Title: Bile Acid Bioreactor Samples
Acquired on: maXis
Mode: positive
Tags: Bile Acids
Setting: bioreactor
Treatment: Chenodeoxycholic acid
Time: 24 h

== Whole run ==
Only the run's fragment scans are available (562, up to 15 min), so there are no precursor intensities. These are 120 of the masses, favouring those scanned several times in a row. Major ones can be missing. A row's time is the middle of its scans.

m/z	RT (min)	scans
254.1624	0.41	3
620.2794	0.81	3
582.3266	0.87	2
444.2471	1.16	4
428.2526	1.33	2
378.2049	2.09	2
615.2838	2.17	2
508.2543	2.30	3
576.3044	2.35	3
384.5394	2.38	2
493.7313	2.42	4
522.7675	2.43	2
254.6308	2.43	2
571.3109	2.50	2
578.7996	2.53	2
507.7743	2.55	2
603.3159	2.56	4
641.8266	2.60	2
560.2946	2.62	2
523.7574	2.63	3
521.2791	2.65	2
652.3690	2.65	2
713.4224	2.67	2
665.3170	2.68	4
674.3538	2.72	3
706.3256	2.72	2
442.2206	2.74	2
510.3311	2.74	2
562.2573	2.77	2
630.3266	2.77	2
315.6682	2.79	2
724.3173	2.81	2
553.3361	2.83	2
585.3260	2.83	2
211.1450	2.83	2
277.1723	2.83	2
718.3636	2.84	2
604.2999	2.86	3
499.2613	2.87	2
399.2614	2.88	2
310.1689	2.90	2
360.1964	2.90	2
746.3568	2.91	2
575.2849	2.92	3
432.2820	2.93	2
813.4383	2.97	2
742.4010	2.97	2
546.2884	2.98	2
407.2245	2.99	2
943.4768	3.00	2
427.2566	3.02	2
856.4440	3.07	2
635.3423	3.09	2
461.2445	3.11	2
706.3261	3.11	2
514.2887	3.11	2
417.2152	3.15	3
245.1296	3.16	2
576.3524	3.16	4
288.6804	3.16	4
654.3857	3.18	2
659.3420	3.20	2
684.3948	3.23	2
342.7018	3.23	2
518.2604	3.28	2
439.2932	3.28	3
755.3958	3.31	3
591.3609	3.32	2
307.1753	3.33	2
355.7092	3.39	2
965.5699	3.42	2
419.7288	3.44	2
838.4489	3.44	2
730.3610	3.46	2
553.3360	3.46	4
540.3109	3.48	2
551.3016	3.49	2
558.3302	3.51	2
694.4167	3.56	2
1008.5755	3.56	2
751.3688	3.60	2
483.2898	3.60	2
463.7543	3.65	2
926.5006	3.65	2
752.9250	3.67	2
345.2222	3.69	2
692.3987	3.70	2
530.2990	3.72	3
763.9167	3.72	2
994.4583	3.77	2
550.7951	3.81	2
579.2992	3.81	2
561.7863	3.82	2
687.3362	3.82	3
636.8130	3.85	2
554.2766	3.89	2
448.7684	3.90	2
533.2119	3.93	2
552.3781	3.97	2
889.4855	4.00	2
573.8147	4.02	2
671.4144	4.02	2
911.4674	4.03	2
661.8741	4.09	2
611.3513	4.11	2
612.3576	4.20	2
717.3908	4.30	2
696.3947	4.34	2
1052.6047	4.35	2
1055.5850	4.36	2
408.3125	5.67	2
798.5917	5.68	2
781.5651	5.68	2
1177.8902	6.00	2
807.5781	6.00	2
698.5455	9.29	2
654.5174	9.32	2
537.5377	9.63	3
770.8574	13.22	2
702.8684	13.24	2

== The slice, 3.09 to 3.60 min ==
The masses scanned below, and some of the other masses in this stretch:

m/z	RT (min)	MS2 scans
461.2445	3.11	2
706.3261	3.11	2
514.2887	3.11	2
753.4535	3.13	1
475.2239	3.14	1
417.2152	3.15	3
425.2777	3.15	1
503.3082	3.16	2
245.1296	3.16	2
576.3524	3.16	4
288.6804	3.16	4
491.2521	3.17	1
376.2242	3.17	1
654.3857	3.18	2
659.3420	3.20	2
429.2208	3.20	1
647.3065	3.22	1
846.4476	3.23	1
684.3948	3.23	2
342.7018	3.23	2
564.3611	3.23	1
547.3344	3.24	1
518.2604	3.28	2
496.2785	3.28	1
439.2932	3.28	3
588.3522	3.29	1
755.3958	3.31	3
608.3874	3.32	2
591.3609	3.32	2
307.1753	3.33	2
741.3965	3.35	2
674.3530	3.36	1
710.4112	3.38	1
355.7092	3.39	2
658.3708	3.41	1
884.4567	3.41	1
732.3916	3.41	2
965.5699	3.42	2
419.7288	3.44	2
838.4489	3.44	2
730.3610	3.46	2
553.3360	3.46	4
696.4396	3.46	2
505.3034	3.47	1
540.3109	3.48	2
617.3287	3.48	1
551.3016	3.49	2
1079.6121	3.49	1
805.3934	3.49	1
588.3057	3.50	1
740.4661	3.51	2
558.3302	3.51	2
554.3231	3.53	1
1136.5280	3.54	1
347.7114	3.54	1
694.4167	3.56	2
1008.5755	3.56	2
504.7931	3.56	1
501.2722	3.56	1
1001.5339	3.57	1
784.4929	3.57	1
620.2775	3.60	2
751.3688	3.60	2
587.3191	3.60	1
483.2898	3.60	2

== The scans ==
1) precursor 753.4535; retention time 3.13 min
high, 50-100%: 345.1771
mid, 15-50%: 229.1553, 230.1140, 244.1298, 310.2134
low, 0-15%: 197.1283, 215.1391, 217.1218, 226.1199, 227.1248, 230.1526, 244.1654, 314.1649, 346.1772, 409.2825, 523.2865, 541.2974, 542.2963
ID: Ion formula probably C35H61N8O10+. A better scan would help confirm this. (p = 0.70)

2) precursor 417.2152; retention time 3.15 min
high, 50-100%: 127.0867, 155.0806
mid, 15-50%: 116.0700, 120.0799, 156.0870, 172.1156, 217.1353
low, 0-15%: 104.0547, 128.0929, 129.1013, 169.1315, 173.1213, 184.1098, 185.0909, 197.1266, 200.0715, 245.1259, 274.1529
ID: Likely formula C21H28N4O5 ([M+H]+, ion C21H29N4O5+). A better scan would help confirm this. (p = 0.86).
Candidates for C21H28N4O5 [M+H]+, with the chance of each:
- NCC(=O)N1CCCC1C(=O)NC(Cc1ccccc1)C(=O)N1CCCC1C(=O)O (in silico) (0.15)
- none of these (0.85)

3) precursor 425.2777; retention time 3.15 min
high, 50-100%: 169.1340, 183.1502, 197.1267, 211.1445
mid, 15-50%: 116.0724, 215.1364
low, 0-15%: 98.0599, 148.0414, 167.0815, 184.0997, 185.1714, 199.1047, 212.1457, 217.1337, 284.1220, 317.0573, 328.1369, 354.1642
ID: Likely formula C21H36N4O5 ([M+H]+, ion C21H37N4O5+). A better scan would help confirm this. (p = 0.88).
Candidates for C21H36N4O5 [M+H]+, with the chance of each:
- CC(C)CC(N)C(=O)N1CCCC1C(=O)NC(C(=O)N1CCCC1C(=O)O)C(C)C (in silico) (0.12)
- CCC(C)C(N)C(=O)N1CCCC1C(=O)NC(C(=O)N1CCCC1C(=O)O)C(C)C (in silico) (0.04)
- none of these (0.84)

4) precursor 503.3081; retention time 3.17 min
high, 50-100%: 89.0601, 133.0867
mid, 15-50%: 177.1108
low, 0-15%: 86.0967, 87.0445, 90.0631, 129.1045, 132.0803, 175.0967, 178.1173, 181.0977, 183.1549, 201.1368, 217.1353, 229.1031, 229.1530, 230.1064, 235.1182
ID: Likely undecaethylene glycol, OCCOCCOCCOCCOCCOCCOCCOCCOCCOCCOCCO (C22H46O12, [M+H]+). (p = 0.83). Class: Organooxygen compounds.
Candidates for C22H46O12 [M+H]+, with the chance of each:
- undecaethylene glycol, OCCOCCOCCOCCOCCOCCOCCOCCOCCOCCOCCO (0.83)
- none of these (0.17)

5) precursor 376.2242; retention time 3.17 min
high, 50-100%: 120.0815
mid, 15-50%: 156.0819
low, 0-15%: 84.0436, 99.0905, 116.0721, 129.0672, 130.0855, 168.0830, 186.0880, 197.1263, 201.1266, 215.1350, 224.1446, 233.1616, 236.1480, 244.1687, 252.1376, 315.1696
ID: Likely formula C20H29N3O4 ([M+H]+, ion C20H30N3O4+). A better scan would help confirm this. (p = 0.71).
Candidates for C20H29N3O4 [M+H]+, with the chance of each:
- Leu-Phe-Pro, CC(C)CC(N)C(=O)NC(Cc1ccccc1)C(=O)N1CCCC1C(=O)O (0.16)
- Phe-Ile-Pro, CCC(C)C(NC(=O)C(N)Cc1ccccc1)C(=O)N1CCCC1C(=O)O (0.08)
- Ile-Phe-Pro, CCC(C)C(N)C(=O)NC(Cc1ccccc1)C(=O)N1CCCC1C(=O)O (0.08)
- Phe-Leu-Pro, CC(C)CC(NC(=O)C(N)Cc1ccccc1)C(=O)N1CCCC1C(=O)O (0.07)
- none of these (0.61)

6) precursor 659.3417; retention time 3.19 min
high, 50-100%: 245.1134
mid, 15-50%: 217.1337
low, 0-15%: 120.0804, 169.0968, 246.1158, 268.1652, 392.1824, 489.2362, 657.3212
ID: [M+H]+ of C32H46N6O9; probably CC(NC(=O)C(N)C(C)C)C(=O)N1CCCC1C(=O)NC(Cc1ccccc1)C(=O)N1CCCC1C(=O)NC(CCC(=O)O)C(=O)O or a near isomer. (p = 0.80) Class: Carboxylic acids and derivatives.

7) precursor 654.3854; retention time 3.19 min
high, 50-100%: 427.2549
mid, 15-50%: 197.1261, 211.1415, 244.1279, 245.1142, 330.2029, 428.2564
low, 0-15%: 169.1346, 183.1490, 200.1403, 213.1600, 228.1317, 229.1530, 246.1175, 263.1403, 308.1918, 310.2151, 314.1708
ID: Ion formula probably C31H53N6O9+. The selected precursor is its M+1 isotope peak. (p = 0.61)

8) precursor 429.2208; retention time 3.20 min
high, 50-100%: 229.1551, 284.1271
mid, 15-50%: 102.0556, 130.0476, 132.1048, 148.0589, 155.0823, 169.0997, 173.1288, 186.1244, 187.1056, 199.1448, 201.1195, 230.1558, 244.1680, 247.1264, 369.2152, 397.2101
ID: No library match. No formula scored well. Small ions: 102.0556 C4H8NO2+.

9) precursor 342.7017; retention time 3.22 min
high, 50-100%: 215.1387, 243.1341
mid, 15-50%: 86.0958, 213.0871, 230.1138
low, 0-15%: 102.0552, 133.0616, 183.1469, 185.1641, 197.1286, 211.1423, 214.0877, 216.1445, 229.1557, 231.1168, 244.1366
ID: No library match. No formula scored well. Small ions: 102.0552 C4H8NO2+, 86.0958 C5H12N+. Commonly read as 86.0958 (leucine or isoleucine immonium), though other structures fit.

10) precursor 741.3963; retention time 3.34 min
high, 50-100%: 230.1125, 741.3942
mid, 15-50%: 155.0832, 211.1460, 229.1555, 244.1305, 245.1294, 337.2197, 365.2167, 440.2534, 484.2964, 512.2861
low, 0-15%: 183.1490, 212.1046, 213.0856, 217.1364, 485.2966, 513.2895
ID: Tentatively CCC(C)C(NC(=O)C1CCCN1C(=O)CNC(=O)C1CCCN1C(=O)C(N)Cc1ccccc1)C(=O)N1CCCC1C(=O)NC(CC(N)=O)C(=O)O or a related isomer (C36H52N8O9, [M+H]+). (p = 0.51)

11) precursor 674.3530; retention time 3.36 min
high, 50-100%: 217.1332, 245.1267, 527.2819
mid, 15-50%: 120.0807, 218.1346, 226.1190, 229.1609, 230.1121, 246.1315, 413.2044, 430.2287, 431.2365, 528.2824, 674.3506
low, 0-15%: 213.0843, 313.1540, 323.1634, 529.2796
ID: [M+H]+ of C32H47N7O9; probably CC(C)C(NC(=O)C(CO)NC(=O)C(CCC(N)=O)NC(=O)C1CCCN1C(=O)C1CCCN1C(=O)C(N)Cc1ccccc1)C(=O)O or a near isomer. (p = 0.71) Class: Polypeptides.

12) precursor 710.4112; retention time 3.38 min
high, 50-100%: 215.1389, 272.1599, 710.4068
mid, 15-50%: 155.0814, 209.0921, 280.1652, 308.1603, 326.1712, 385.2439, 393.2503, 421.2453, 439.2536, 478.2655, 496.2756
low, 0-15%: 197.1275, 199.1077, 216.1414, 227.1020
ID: Tentatively CC(C)CC(NC(=O)C(NC(=O)C1CCCN1C(=O)C(N)CCC(=O)O)C(C)C)C(=O)NCC(=O)N1CCCC1C(=O)NC(C(=O)O)C(C)C or a related isomer (C33H55N7O10, [M+H]+). (p = 0.66) Class: Polypeptides.

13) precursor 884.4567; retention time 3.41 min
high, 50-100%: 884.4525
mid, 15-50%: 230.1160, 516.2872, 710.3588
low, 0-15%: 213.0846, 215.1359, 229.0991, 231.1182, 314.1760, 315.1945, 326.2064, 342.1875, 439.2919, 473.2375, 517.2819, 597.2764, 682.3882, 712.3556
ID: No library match. No formula scored well.

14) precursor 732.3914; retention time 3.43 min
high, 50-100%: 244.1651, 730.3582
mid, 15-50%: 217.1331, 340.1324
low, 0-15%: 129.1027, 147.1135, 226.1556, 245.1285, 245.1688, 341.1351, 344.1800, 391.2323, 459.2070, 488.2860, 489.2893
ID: Elutes with scan 12, and the two masses fit one molecule, C33H55N7O10, as [M+H]+ there and [M+Na]+ here. Going by this scan only: Likely formula C35H53N7O10 ([M+H]+, ion C35H54N7O10+). A better scan would help confirm this. (p = 0.86)

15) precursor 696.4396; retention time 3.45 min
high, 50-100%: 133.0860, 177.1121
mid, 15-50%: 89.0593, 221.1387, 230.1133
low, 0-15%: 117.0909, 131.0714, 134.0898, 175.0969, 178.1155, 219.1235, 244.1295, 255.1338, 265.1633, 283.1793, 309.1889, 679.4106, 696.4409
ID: Peaks explained: 177.1121 C8H17O4+, 133.0860 C6H13O3+, 89.0593 C4H9O2+. Likely HO-PEG15-OH, OCCOCCOCCOCCOCCOCCOCCOCCOCCOCCOCCOCCOCCOCCOCCO (C30H62O16, [M+NH4]+). (p = 0.72). Class: Organooxygen compounds.
Candidates for C30H62O16 [M+NH4]+, with the chance of each:
- HO-PEG15-OH, OCCOCCOCCOCCOCCOCCOCCOCCOCCOCCOCCOCCOCCOCCOCCO (0.72)
- none of these (0.28)

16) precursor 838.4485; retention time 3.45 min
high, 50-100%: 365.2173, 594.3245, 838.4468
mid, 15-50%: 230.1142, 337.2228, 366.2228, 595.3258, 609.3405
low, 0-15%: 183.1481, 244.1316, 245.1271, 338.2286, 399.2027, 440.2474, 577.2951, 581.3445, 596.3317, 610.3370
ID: Tentatively CCC(C)C(NC(=O)C1CCCN1C(=O)CNC(=O)C1CCCN1C(=O)C(Cc1ccccc1)NC(=O)C1CCCN1)C(=O)N1CCCC1C(=O)NC(CC(N)=O)C(=O)O or a related isomer (C41H59N9O10, [M+H]+). (p = 0.51) Class: Peptidomimetics.

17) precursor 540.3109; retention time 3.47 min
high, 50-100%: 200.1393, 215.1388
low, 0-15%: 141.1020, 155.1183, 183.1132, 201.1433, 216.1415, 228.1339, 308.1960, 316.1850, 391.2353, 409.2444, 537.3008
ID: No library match. Ranked ion formulas (unconfirmed): C27H46N3O6S+, score 0.24.

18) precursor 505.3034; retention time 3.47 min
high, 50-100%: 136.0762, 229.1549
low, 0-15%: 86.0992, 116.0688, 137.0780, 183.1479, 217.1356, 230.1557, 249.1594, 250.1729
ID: Peaks explained: 249.1594 C14H21N2O2+, 229.1549 C11H21N2O3+, 183.1479 C10H19N2O+, 136.0762 C8H10NO+. Tentatively CCC(C)C(NC(=O)C1CCCN1C(=O)C(NC(=O)C(N)Cc1ccc(O)cc1)C(C)CC)C(=O)O or a related isomer (C26H40N4O6, [M+H]+). (p = 0.53).
Candidates for C26H40N4O6 [M+H]+, with the chance of each:
- CCC(C)C(NC(=O)C1CCCN1C(=O)C(NC(=O)C(N)Cc1ccc(O)cc1)C(C)CC)C(=O)O (0.38)
- CCC(C)C(NC(=O)C1CCCN1C(=O)C(CC(C)C)NC(=O)C(N)Cc1ccc(O)cc1)C(=O)O (in silico) (0.03)
- CCC(C)C(NC(=O)C(N)Cc1ccc(O)cc1)C(=O)N1CCCC1C(=O)NC(CC(C)C)C(=O)O (in silico) (0.03)
- none of these (0.56)

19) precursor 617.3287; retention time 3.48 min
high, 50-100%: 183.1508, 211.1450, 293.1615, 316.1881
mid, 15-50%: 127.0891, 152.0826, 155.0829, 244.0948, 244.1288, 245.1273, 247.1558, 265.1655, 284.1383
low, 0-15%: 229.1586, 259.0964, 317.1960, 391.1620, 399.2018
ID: Ion formula probably C30H45N6O8+. (p = 0.52)

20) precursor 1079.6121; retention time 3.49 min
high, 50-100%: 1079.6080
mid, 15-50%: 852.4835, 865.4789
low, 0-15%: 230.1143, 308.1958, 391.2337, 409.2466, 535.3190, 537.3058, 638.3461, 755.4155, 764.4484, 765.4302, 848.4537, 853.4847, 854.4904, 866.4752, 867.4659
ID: Ion formula probably C49H83N12O15+. (p = 0.59).
Candidates for C49H82N12O15 [M+H]+, with the chance of each:
- CCC(C)C(NC(=O)C(N)CC(N)=O)C(=O)N1CCCC1C(=O)N1CCCC1C(=O)NC(CC(C)C)C(=O)NC(C(=O)NC(CCC(N)=O)C(=O)NC(C(=O)N1CCCC1C(=O)NC(C(=O)O)C(C)C)C(C)O)C(C)O (0.19)
- none of these (0.81)

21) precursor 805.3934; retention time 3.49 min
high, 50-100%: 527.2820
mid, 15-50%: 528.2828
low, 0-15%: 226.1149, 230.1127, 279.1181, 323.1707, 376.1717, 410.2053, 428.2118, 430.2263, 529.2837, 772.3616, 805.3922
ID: Likely formula C37H56N8O10S ([M+H]+, ion C37H57N8O10S+). (p = 0.83).
Candidates for C37H56N8O10S [M+H]+, with the chance of each:
- CSCCC(N)C(=O)NC(Cc1ccccc1)C(=O)N1CCCC1C(=O)N1CCCC1C(=O)NC(CCC(N)=O)C(=O)NC(CO)C(=O)NC(C(=O)O)C(C)C (in silico) (0.21)
- none of these (0.79)

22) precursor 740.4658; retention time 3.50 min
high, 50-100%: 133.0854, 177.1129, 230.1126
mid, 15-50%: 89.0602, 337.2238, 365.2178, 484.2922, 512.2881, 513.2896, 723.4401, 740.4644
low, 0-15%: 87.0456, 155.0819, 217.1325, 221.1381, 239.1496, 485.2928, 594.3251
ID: [M+NH4]+ of C32H66O17; best candidate, uncertain: HO-PEG16-OH, OCCOCCOCCOCCOCCOCCOCCOCCOCCOCCOCCOCCOCCOCCOCCOCCO. (p = 0.64).
Candidates for C32H66O17 [M+NH4]+, with the chance of each:
- HO-PEG16-OH, OCCOCCOCCOCCOCCOCCOCCOCCOCCOCCOCCOCCOCCOCCOCCOCCO (0.64)
- none of these (0.36)

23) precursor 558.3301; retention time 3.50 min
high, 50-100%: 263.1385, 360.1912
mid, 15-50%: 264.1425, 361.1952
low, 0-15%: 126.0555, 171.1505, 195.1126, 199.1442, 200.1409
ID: [M+H]+ of C29H43N5O6; probably CC(C)C(N)C(=O)NC(C(=O)N1CCCC1C(=O)N1CCCC1C(=O)NC(Cc1ccccc1)C(=O)O)C(C)C or a near isomer. (p = 0.77) Class: Polypeptides.

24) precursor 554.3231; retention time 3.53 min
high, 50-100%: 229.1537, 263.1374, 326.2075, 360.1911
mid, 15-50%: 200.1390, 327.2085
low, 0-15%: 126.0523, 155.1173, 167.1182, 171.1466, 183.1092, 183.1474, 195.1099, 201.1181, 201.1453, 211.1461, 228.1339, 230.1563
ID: Ion formula probably C26H44N5O8+. (p = 0.54)

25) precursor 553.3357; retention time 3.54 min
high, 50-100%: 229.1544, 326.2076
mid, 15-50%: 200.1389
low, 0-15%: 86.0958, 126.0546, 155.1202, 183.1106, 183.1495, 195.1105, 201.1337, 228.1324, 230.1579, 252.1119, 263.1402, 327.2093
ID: Ion formula probably C26H45N6O7+. A better scan would help confirm this. (p = 0.72).
Candidates for C26H44N6O7 [M+H]+, with the chance of each:
- CCC(C)C(NC(=O)C(N)CC(N)=O)C(=O)N1CCCC1C(=O)N1CCCC1C(=O)NC(CC(C)C)C(=O)O (0.22)
- CCC(C)C(NC(=O)C1CCCN1C(=O)C1CCCN1C(=O)C(NC(=O)C(N)CC(N)=O)C(C)CC)C(=O)O (in silico) (0.06)
- none of these (0.72)

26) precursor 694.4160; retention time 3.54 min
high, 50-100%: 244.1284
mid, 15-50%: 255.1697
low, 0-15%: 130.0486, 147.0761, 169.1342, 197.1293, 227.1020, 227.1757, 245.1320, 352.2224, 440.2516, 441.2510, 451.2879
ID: Likely formula C33H55N7O9 ([M+H]+, ion C33H56N7O9+). (p = 0.75)

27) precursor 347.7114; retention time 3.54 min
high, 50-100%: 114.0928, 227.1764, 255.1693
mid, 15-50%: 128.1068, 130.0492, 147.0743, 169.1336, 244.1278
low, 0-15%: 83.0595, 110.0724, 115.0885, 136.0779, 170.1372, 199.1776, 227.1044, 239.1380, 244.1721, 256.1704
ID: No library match. No formula scored well. Small ions: 114.0928 C6H12NO+.

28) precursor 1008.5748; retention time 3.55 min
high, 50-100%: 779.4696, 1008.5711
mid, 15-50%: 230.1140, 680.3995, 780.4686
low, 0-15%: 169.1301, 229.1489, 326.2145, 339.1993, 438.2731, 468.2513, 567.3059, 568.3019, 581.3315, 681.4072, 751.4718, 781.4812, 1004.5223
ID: Tentatively CCC(C)C(NC(=O)C(CCC(=O)O)NC(=O)C(CC(C)C)NC(=O)C(CCC(N)=O)NC(=O)C1CCCN1C(=O)C(N)C(C)C)C(=O)NC(C(=O)N1CCCC1C(=O)NC(CC(N)=O)C(=O)O)C(C)C or a related isomer (C46H77N11O14, [M+H]+). (p = 0.60)

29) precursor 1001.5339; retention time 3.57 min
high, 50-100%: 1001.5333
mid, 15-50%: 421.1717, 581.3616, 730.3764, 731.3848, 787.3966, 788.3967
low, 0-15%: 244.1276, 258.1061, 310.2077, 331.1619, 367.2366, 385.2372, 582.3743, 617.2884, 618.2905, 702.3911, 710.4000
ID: Tentatively CC(C)CC(NC(=O)C(NC(=O)C1CCCN1C(=O)C(CCC(=O)O)NC(=O)C(CCC(N)=O)NC(=O)C(N)Cc1ccc(O)cc1)C(C)C)C(=O)NCC(=O)N1CCCC1C(=O)NC(C(=O)O)C(C)C or a related isomer (C47H72N10O14, [M+H]+). A better scan would help confirm this. (p = 0.51).
Candidates for C47H72N10O14 [M+H]+, with the chance of each:
- CC(C)CC(NC(=O)C(NC(=O)C1CCCN1C(=O)C(CCC(=O)O)NC(=O)C(CCC(N)=O)NC(=O)C(N)Cc1ccc(O)cc1)C(C)C)C(=O)NCC(=O)N1CCCC1C(=O)NC(C(=O)O)C(C)C (0.31)
- none of these (0.69)

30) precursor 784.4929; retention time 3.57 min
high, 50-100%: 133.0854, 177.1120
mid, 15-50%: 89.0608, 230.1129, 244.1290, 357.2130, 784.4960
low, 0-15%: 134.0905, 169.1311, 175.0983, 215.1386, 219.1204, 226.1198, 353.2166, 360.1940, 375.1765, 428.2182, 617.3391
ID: [M+NH4]+ of C34H70O18; probably HO-PEG17-OH, OCCOCCOCCOCCOCCOCCOCCOCCOCCOCCOCCOCCOCCOCCOCCOCCOCCO or a near isomer. (p = 0.75).
Candidates for C34H70O18 [M+NH4]+, with the chance of each:
- HO-PEG17-OH, OCCOCCOCCOCCOCCOCCOCCOCCOCCOCCOCCOCCOCCOCCOCCOCCOCCO (0.43)
- none of these (0.57)

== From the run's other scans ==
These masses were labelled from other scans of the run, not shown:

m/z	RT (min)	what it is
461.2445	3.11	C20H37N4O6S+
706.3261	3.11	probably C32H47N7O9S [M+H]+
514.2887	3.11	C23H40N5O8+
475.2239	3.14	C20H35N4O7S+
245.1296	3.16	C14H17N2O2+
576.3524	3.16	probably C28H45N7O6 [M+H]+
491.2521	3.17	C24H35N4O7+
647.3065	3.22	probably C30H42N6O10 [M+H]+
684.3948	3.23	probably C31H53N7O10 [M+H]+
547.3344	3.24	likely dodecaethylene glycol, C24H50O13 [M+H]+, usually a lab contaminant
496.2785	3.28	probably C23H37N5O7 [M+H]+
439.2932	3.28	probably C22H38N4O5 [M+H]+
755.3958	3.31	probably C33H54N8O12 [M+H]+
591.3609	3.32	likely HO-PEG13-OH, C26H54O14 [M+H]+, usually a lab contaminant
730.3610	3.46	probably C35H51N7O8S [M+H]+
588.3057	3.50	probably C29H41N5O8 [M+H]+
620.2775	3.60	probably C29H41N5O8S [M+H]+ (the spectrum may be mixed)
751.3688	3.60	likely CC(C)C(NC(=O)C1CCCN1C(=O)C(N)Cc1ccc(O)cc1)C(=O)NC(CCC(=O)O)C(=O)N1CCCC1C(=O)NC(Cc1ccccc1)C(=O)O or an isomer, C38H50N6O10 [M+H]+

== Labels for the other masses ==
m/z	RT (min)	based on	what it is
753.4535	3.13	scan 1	tentatively C35H61N8O10+
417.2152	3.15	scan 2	probably C21H28N4O5 [M+H]+
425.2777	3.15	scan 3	probably C21H36N4O5 [M+H]+
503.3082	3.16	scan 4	likely undecaethylene glycol, C22H46O12 [M+H]+, usually a lab contaminant
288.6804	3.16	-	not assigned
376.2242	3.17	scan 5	probably C20H29N3O4 [M+H]+
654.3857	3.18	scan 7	perhaps an isotope peak of C31H53N6O9+
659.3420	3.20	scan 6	likely CC(NC(=O)C(N)C(C)C)C(=O)N1CCCC1C(=O)NC(Cc1ccccc1)C(=O)N1CCCC1C(=O)NC(CCC(=O)O)C(=O)O or an isomer, C32H46N6O9 [M+H]+
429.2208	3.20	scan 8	not assigned
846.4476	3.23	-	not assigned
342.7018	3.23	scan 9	not assigned
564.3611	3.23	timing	probably [M+NH4]+ of the molecule that gives 547.3344 (likely dodecaethylene glycol), usually a lab contaminant
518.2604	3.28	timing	probably [M+Na]+ of the molecule that gives 496.2785 (C23H37N5O7)
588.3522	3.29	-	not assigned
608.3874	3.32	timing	probably [M+NH4]+ of the molecule that gives 591.3609 (likely HO-PEG13-OH), usually a lab contaminant
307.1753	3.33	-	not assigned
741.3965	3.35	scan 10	tentatively CCC(C)C(NC(=O)C1CCCN1C(=O)CNC(=O)C1CCCN1C(=O)C(N)Cc1ccccc1)C(=O)N1CCCC1C(=O)NC(CC(N)=O)C(=O)O or an isomer, C36H52N8O9 [M+H]+
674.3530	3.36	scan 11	likely CC(C)C(NC(=O)C(CO)NC(=O)C(CCC(N)=O)NC(=O)C1CCCN1C(=O)C1CCCN1C(=O)C(N)Cc1ccccc1)C(=O)O or an isomer, C32H47N7O9 [M+H]+
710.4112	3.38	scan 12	tentatively CC(C)CC(NC(=O)C(NC(=O)C1CCCN1C(=O)C(N)CCC(=O)O)C(C)C)C(=O)NCC(=O)N1CCCC1C(=O)NC(C(=O)O)C(C)C or an isomer, C33H55N7O10 [M+H]+
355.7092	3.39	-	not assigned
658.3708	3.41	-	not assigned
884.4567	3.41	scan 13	not assigned
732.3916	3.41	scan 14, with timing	probably C35H53N7O10 [M+H]+, though it may just be [M+Na]+ of the molecule that gives 710.4112 (C33H55N7O10)
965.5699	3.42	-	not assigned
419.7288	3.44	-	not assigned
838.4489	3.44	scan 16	tentatively CCC(C)C(NC(=O)C1CCCN1C(=O)CNC(=O)C1CCCN1C(=O)C(Cc1ccccc1)NC(=O)C1CCCN1)C(=O)N1CCCC1C(=O)NC(CC(N)=O)C(=O)O or an isomer, C41H59N9O10 [M+H]+
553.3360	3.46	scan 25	tentatively C26H45N6O7+
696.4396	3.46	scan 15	likely HO-PEG15-OH, C30H62O16 [M+NH4]+, usually a lab contaminant
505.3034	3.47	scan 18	tentatively CCC(C)C(NC(=O)C1CCCN1C(=O)C(NC(=O)C(N)Cc1ccc(O)cc1)C(C)CC)C(=O)O or an isomer, C26H40N4O6 [M+H]+
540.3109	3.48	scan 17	not assigned
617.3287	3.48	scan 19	tentatively C30H45N6O8+
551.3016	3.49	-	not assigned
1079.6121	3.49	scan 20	tentatively C49H83N12O15+
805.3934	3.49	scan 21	probably C37H56N8O10S [M+H]+
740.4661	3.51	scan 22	tentatively HO-PEG16-OH, C32H66O17 [M+NH4]+, usually a lab contaminant
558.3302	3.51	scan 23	likely CC(C)C(N)C(=O)NC(C(=O)N1CCCC1C(=O)N1CCCC1C(=O)NC(Cc1ccccc1)C(=O)O)C(C)C or an isomer, C29H43N5O6 [M+H]+
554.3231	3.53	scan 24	tentatively C26H44N5O8+
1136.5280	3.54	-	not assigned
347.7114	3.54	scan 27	not assigned
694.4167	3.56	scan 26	probably C33H55N7O9 [M+H]+
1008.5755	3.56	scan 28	tentatively CCC(C)C(NC(=O)C(CCC(=O)O)NC(=O)C(CC(C)C)NC(=O)C(CCC(N)=O)NC(=O)C1CCCN1C(=O)C(N)C(C)C)C(=O)NC(C(=O)N1CCCC1C(=O)NC(CC(N)=O)C(=O)O)C(C)C or an isomer, C46H77N11O14 [M+H]+
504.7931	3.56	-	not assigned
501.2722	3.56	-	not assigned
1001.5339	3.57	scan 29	tentatively CC(C)CC(NC(=O)C(NC(=O)C1CCCN1C(=O)C(CCC(=O)O)NC(=O)C(CCC(N)=O)NC(=O)C(N)Cc1ccc(O)cc1)C(C)C)C(=O)NCC(=O)N1CCCC1C(=O)NC(C(=O)O)C(C)C or an isomer, C47H72N10O14 [M+H]+
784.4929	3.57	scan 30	likely HO-PEG17-OH or an isomer, C34H70O18 [M+NH4]+, usually a lab contaminant
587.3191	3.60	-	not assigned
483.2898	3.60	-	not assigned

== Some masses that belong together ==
- At 3.24 min, 2 masses probably come from one molecule, likely dodecaethylene glycol (C24H50O13), usually a lab contaminant: 547.3344 [M+H]+ and 564.3611 [M+NH4]+.
- At 3.28 min, 2 masses probably come from one molecule, C23H37N5O7: 496.2785 [M+H]+ and 518.2604 [M+Na]+.
- At 3.32 min, 2 masses probably come from one molecule, likely HO-PEG13-OH (C26H54O14), usually a lab contaminant: 591.3609 [M+H]+ and 608.3874 [M+NH4]+.